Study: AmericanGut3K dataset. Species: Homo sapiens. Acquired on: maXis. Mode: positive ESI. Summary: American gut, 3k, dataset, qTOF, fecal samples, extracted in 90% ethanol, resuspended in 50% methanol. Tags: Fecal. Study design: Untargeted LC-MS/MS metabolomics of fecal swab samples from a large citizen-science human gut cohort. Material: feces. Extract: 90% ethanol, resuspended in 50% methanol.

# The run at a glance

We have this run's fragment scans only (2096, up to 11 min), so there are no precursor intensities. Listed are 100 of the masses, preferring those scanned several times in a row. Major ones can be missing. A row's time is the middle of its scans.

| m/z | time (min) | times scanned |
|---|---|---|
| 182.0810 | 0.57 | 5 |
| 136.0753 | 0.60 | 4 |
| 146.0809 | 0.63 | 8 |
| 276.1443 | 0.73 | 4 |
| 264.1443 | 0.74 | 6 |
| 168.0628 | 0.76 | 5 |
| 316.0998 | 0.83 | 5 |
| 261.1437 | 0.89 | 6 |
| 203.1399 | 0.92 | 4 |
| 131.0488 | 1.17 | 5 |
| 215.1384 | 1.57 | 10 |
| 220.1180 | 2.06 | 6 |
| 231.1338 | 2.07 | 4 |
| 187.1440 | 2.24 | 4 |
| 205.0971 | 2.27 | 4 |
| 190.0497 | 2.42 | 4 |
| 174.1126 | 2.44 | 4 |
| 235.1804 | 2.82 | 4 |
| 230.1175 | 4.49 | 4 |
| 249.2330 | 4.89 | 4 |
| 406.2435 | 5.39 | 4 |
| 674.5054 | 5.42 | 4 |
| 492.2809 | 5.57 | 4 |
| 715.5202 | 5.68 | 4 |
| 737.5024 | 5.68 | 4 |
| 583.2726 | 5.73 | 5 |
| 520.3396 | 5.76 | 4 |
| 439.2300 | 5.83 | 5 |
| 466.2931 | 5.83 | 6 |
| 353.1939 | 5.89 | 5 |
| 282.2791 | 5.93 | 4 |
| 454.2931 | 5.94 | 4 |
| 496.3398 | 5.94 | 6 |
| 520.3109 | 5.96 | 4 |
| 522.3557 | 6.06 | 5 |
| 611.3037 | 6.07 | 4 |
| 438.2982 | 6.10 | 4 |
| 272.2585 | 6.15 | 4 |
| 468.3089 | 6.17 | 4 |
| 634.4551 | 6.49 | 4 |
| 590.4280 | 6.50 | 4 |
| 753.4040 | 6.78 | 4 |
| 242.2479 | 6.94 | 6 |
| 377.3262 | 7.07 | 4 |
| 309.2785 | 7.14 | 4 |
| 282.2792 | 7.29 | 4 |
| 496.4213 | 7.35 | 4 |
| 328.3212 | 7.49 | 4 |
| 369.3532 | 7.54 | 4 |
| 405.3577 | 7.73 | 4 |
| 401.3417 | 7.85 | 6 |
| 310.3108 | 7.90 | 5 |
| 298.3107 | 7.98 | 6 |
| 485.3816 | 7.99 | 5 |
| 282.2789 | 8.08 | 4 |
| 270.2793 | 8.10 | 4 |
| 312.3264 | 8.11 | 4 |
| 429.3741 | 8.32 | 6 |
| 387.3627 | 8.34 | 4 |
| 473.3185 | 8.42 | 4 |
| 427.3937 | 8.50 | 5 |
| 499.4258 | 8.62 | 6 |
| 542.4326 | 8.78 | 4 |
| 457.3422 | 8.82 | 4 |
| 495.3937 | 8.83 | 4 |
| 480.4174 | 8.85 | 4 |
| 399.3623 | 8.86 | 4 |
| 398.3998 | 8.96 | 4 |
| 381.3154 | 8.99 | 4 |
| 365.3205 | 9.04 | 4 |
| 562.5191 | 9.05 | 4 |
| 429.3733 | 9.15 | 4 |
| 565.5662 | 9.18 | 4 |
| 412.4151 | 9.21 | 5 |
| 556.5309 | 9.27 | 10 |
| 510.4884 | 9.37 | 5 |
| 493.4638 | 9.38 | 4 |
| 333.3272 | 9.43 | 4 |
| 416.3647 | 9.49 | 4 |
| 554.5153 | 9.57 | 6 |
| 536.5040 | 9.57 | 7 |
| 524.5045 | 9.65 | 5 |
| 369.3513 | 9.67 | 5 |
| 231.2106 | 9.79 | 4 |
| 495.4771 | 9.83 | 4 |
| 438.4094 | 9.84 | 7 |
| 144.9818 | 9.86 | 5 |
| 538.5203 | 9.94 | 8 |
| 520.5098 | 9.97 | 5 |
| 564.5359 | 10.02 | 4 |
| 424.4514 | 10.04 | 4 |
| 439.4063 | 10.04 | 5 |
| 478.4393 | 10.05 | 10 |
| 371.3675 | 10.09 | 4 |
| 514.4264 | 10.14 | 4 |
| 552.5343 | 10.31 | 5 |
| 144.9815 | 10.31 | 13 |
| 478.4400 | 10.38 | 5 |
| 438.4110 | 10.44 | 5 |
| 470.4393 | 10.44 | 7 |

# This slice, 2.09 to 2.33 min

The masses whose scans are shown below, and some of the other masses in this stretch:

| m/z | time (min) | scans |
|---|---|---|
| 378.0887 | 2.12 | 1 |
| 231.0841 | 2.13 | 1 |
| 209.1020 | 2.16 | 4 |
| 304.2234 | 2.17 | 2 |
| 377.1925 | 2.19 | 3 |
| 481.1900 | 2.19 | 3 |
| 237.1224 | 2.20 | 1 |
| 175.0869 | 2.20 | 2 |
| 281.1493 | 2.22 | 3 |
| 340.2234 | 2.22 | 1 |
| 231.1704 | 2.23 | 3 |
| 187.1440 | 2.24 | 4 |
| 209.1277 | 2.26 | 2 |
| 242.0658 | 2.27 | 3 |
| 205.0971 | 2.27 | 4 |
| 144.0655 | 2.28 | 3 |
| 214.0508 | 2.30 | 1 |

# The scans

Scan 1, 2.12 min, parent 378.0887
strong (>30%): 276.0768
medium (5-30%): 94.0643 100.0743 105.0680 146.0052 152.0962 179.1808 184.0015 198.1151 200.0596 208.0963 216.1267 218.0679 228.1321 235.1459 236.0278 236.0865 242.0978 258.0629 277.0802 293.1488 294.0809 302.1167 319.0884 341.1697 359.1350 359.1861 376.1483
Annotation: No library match. Formula: undetermined.

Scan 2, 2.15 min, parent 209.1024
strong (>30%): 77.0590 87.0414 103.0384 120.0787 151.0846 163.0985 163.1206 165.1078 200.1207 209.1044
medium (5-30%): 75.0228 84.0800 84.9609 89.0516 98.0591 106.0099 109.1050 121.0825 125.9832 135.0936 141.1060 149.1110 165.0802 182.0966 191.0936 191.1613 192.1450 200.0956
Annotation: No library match. Formula: undetermined. Mass differences fit C5H8O4 to 77.0590. Low-mass fragments fit 103.0384 C4H7O3+.

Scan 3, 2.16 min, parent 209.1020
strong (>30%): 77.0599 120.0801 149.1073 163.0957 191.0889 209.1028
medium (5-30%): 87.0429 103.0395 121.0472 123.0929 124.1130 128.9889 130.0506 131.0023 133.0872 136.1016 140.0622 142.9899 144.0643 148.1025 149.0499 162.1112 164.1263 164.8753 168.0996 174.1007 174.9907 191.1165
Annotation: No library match. Formula: undetermined. Mass differences fit CH2O2 to 163.0957, C5H8O4 to 77.0599. Low-mass fragments fit 77.0599 C3H9O2+.

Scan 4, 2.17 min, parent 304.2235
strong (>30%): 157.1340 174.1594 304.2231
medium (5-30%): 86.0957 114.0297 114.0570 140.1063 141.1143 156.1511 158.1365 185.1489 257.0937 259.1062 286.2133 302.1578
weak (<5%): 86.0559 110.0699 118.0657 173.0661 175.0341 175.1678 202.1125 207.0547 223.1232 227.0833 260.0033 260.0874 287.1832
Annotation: [M+H]+ of C14H29N3O4; a weak lead is CC(C)(CO)C(O)C(=O)NCCC(=O)NCCCCCN or something close to it. Likely class: Carboxylic acids and derivatives.
Peak formulas, by exact mass: 86.0957 = C5H12N+ | 114.0297 = C3H4N3O2+ | 118.0657 = C8H8N+ | 140.1063 = C8H14NO+ | 157.1340 = C8H17N2O+ | 174.1594 = C8H20N3O+ | 304.2231 = C14H30N3O4+ precursor
Possible structures for C14H29N3O4 [M+H]+ (probability): 0.14 CC(C)(CO)C(O)C(=O)NCCC(=O)NCCCCCN | 0.86 something else

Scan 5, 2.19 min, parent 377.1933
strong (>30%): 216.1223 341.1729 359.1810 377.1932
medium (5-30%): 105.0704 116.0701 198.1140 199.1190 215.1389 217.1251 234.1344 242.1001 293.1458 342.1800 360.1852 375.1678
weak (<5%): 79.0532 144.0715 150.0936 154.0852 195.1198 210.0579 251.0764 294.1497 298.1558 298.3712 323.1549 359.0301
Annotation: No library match. Formula: undetermined. Mass differences fit H2O to 359.1810, C6H10O5 to 215.1389. Low-mass fragments fit 116.0701 C5H10NO2+.

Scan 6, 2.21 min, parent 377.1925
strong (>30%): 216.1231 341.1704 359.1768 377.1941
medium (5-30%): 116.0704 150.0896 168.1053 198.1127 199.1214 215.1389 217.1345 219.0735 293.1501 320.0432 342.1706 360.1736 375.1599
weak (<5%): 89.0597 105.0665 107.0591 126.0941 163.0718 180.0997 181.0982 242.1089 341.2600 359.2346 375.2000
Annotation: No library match. Formula: undetermined. Mass differences fit 2 H2O to 341.1704, C6H10O5 to 215.1389. Low-mass fragments fit 116.0704 C5H10NO2+.

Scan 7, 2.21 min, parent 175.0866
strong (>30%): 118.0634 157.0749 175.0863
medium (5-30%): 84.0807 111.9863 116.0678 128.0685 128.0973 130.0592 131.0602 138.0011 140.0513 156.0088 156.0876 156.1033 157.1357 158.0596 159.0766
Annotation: Likely formula C10H10N2O ([M+H]+, ion C10H11N2O+).
Peak formulas, by exact mass: 131.0602 = C8H7N2+ (loss of C2H4O) | 157.0749 = C10H9N2+ (loss of H2O) | 158.0596 = C10H8NO+ (loss of NH3) | 175.0863 = C10H11N2O+ precursor
Possible structures for C10H10N2O [M+H]+ (probability): 0.10 1-(1H-benzimidazol-4-yl)cyclopropan-1-ol, OC1(c2cccc3[nH]cnc23)CC1 | 0.03 CC(O)c1cc2ccncc2cn1 (in silico) | 0.87 something else

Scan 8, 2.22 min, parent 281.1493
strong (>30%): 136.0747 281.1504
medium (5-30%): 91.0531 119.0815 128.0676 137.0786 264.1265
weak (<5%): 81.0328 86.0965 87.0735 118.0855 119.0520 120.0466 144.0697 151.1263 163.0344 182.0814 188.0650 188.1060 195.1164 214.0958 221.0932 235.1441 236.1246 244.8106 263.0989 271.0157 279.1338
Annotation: [M+H]+ of C14H20N2O4; probably Tyrosyl-Valine, CC(C)C(NC(=O)C(N)Cc1ccc(O)cc1)C(=O)O or a near isomer. Likely class: Carboxylic acids and derivatives.
Peak formulas, by exact mass: 91.0531 = C7H7+ | 119.0815 = C4H11N2O2+ | 136.0747 = C8H10NO+ | 281.1504 = C14H21N2O4+ precursor
Possible structures for C14H20N2O4 [M+H]+ (probability): 0.23 Tyrosyl-Valine, CC(C)C(NC(=O)C(N)Cc1ccc(O)cc1)C(=O)O | 0.77 something else

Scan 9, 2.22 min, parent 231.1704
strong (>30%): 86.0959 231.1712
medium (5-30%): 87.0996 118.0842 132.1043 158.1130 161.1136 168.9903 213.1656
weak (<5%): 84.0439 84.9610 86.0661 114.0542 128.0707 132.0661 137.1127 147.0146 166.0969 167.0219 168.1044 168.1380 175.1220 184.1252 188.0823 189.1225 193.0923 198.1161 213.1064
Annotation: Likely formula C11H22N2O3 ([M+H]+, ion C11H23N2O3+). Likely class: Carboxylic acids and derivatives.
Peak formulas, by exact mass: 86.0959 = C5H12N+ | 132.0661 = C5H10NO3+ (loss of C6H13N) | 189.1225 = C8H17N2O3+ (loss of C3H6) | 231.1712 = C11H23N2O3+ precursor

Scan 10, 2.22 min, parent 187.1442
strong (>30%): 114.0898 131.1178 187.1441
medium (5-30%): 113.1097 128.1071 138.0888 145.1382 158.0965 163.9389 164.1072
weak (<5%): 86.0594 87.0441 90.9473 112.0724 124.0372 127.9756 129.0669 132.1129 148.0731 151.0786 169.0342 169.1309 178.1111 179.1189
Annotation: [M+H]+ of C9H18N2O2: N-(5-acetamidopentyl)acetamide, CC(=O)NCCCCCNC(C)=O. Likely class: Carboxylic acids and derivatives. A better scan would help confirm this.
Peak formulas, by exact mass: 86.0594 = C4H8NO+ (piece *CCNC(C)=O) | 87.0441 = C4H7O2+ | 128.1071 = C7H14NO+ (piece *CCCCCNC(C)=O) | 131.1178 = C6H15N2O+ (loss of C3H4O) | 187.1441 = C9H19N2O2+ precursor
Possible structures for C9H18N2O2 [M+H]+ (probability): 0.93 N-(5-acetamidopentyl)acetamide, CC(=O)NCCCCCNC(C)=O | 0.07 something else

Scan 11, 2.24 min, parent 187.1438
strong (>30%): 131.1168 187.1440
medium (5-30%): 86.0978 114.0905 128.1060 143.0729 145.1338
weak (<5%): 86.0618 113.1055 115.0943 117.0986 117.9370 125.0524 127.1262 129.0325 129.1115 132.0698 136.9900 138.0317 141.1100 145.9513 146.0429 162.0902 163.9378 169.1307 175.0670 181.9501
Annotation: [M+H]+ of C9H18N2O2: N-(5-acetamidopentyl)acetamide, CC(=O)NCCCCCNC(C)=O. Likely class: Carboxylic acids and derivatives. A better scan would help confirm this.
Peak formulas, by exact mass: 114.0905 = C6H12NO+ (piece *CCCCNC(C)=O) | 128.1060 = C7H14NO+ (piece *CCCCCNC(C)=O) | 131.1168 = C6H15N2O+ (loss of C3H4O) | 145.1338 = C7H17N2O+ (loss of C2H2O) | 187.1440 = C9H19N2O2+ precursor
Possible structures for C9H18N2O2 [M+H]+ (probability): 0.93 N-(5-acetamidopentyl)acetamide, CC(=O)NCCCCCNC(C)=O | 0.07 something else

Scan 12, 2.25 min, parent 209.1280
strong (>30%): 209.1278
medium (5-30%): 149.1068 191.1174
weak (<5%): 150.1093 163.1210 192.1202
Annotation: Composition C11H17N2O2+; not identified further.
Peak formulas, by exact mass: 149.1068 = C9H13N2+ (loss of C2H4O2) | 191.1174 = C11H15N2O+ (loss of H2O) | 209.1278 = C11H17N2O2+ precursor

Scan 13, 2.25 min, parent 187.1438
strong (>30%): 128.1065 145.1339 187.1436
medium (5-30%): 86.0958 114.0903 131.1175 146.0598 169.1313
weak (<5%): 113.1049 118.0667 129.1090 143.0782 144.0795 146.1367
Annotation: Neutral formula C9H18N2O2 ([M+H]+); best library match N-(5-acetamidopentyl)acetamide, SMILES N(CCCCCNC(C)=O)C(C)=O. Class: Carboxylic acids and derivatives.
Peak formulas, by exact mass: 86.0958 = C5H12N+ | 114.0903 = C6H12NO+ (piece *CCCCNC(C)=O) | 128.1065 = C7H14NO+ (piece *CCCCCNC(C)=O) | 131.1175 = C6H15N2O+ (loss of C3H4O) | 145.1339 = C7H17N2O+ (loss of C2H2O) | 187.1436 = C9H19N2O2+ precursor

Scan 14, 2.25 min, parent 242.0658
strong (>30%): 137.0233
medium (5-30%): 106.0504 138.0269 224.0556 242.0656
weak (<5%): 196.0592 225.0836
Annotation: Likely formula C10H11NO6 ([M+H]+, ion C10H12NO6+). Likely class: Carboxylic acids and derivatives.
Peak formulas, by exact mass: 106.0504 = C3H8NO3+ | 137.0233 = C7H5O3+ | 224.0556 = C10H10NO5+ (loss of H2O) | 242.0656 = C10H12NO6+ precursor
Possible structures for C10H11NO6 [M+H]+ (probability): 0.32 N-(2,3-Dihydroxybenzoyl)-serine, O=C(NC(CO)C(=O)O)c1cccc(O)c1O | 0.14 2-[(2,4-dihydroxybenzoyl)amino]-3-hydroxypropanoic acid, O=C(NC(CO)C(=O)O)c1ccc(O)cc1O | 0.07 2-[(2,6-dihydroxybenzoyl)amino]-3-hydroxypropanoic acid, O=C(NC(CO)C(=O)O)c1c(O)cccc1O | 0.47 something else

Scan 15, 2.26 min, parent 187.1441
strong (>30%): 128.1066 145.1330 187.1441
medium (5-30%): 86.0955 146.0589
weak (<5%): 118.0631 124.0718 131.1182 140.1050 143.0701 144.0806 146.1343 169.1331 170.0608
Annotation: Putatively N-(5-acetamidopentyl)acetamide (C9H18N2O2, [M+H]+): CC(=O)NCCCCCNC(C)=O. (Organic acids and derivatives > Carboxylic acids and derivatives).
Peak formulas, by exact mass: 86.0955 = C5H12N+ | 128.1066 = C7H14NO+ (piece *CCCCCNC(C)=O) | 131.1182 = C6H15N2O+ (loss of C3H4O) | 145.1330 = C7H17N2O+ (loss of C2H2O) | 169.1331 = C9H17N2O+ (loss of H2O) | 187.1441 = C9H19N2O2+ precursor

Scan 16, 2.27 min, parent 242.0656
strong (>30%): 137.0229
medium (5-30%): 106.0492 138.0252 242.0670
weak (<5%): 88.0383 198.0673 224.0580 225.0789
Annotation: Likely formula C10H11NO6 ([M+H]+, ion C10H12NO6+). Likely class: Carboxylic acids and derivatives.
Peak formulas, by exact mass: 88.0383 = C3H6NO2+ | 106.0492 = C3H8NO3+ | 137.0229 = C7H5O3+ | 242.0670 = C10H12NO6+ precursor
Possible structures for C10H11NO6 [M+H]+ (probability): 0.32 N-(2,3-Dihydroxybenzoyl)-serine, O=C(NC(CO)C(=O)O)c1cccc(O)c1O | 0.14 2-[(2,4-dihydroxybenzoyl)amino]-3-hydroxypropanoic acid, O=C(NC(CO)C(=O)O)c1ccc(O)cc1O | 0.07 2-[(2,6-dihydroxybenzoyl)amino]-3-hydroxypropanoic acid, O=C(NC(CO)C(=O)O)c1c(O)cccc1O | 0.47 something else

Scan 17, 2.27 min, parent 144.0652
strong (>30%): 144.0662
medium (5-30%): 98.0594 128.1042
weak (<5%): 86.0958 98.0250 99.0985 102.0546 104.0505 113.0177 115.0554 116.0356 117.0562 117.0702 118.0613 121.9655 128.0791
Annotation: Ion formula probably C6H10NO3+.
Peak formulas, by exact mass: 98.0594 = C5H8NO+ (loss of CH2O2) | 144.0662 = C6H10NO3+ precursor

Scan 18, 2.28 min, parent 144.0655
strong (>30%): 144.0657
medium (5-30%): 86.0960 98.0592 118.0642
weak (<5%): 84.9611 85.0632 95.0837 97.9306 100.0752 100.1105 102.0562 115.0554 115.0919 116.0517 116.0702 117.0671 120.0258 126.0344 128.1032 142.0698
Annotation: Likely formula C6H9NO3 ([M+H]+, ion C6H10NO3+).

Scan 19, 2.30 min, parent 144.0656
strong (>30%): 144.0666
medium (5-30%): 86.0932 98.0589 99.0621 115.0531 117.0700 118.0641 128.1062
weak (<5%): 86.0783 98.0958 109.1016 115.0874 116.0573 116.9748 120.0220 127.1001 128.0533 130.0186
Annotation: Ion formula probably C6H10NO3+.

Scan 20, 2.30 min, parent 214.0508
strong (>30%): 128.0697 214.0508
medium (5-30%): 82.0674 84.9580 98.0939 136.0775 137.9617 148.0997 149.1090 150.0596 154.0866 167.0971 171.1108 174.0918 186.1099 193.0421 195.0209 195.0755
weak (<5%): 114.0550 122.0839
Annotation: Ion formula probably C7H13NNaO3S+. This ion alone may not settle the call.

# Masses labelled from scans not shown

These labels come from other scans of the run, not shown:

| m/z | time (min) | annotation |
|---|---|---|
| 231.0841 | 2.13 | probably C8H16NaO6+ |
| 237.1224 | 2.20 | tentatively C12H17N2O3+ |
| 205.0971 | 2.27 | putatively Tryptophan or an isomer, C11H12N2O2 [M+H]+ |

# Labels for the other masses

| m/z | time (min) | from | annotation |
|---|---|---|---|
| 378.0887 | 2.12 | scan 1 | no label |
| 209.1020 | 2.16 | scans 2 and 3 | no label |
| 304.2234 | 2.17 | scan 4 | tentatively CC(C)(CO)C(O)C(=O)NCCC(=O)NCCCCCN or an isomer, C14H29N3O4 [M+H]+ |
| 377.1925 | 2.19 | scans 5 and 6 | no label |
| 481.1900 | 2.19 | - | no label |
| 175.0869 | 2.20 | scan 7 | probably C10H10N2O [M+H]+ |
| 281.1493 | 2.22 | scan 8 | likely Tyrosyl-Valine or an isomer, C14H20N2O4 [M+H]+ |
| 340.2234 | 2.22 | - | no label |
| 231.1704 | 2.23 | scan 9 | probably C11H22N2O3 [M+H]+ |
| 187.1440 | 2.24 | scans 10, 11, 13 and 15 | likely N-(5-acetamidopentyl)acetamide, C9H18N2O2 [M+H]+ |
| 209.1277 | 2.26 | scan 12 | C11H17N2O2+ |
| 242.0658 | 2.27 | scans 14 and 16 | probably C10H11NO6 [M+H]+ |
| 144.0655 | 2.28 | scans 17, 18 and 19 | probably C6H9NO3 [M+H]+ |
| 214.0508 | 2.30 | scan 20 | tentatively C7H13NNaO3S+ |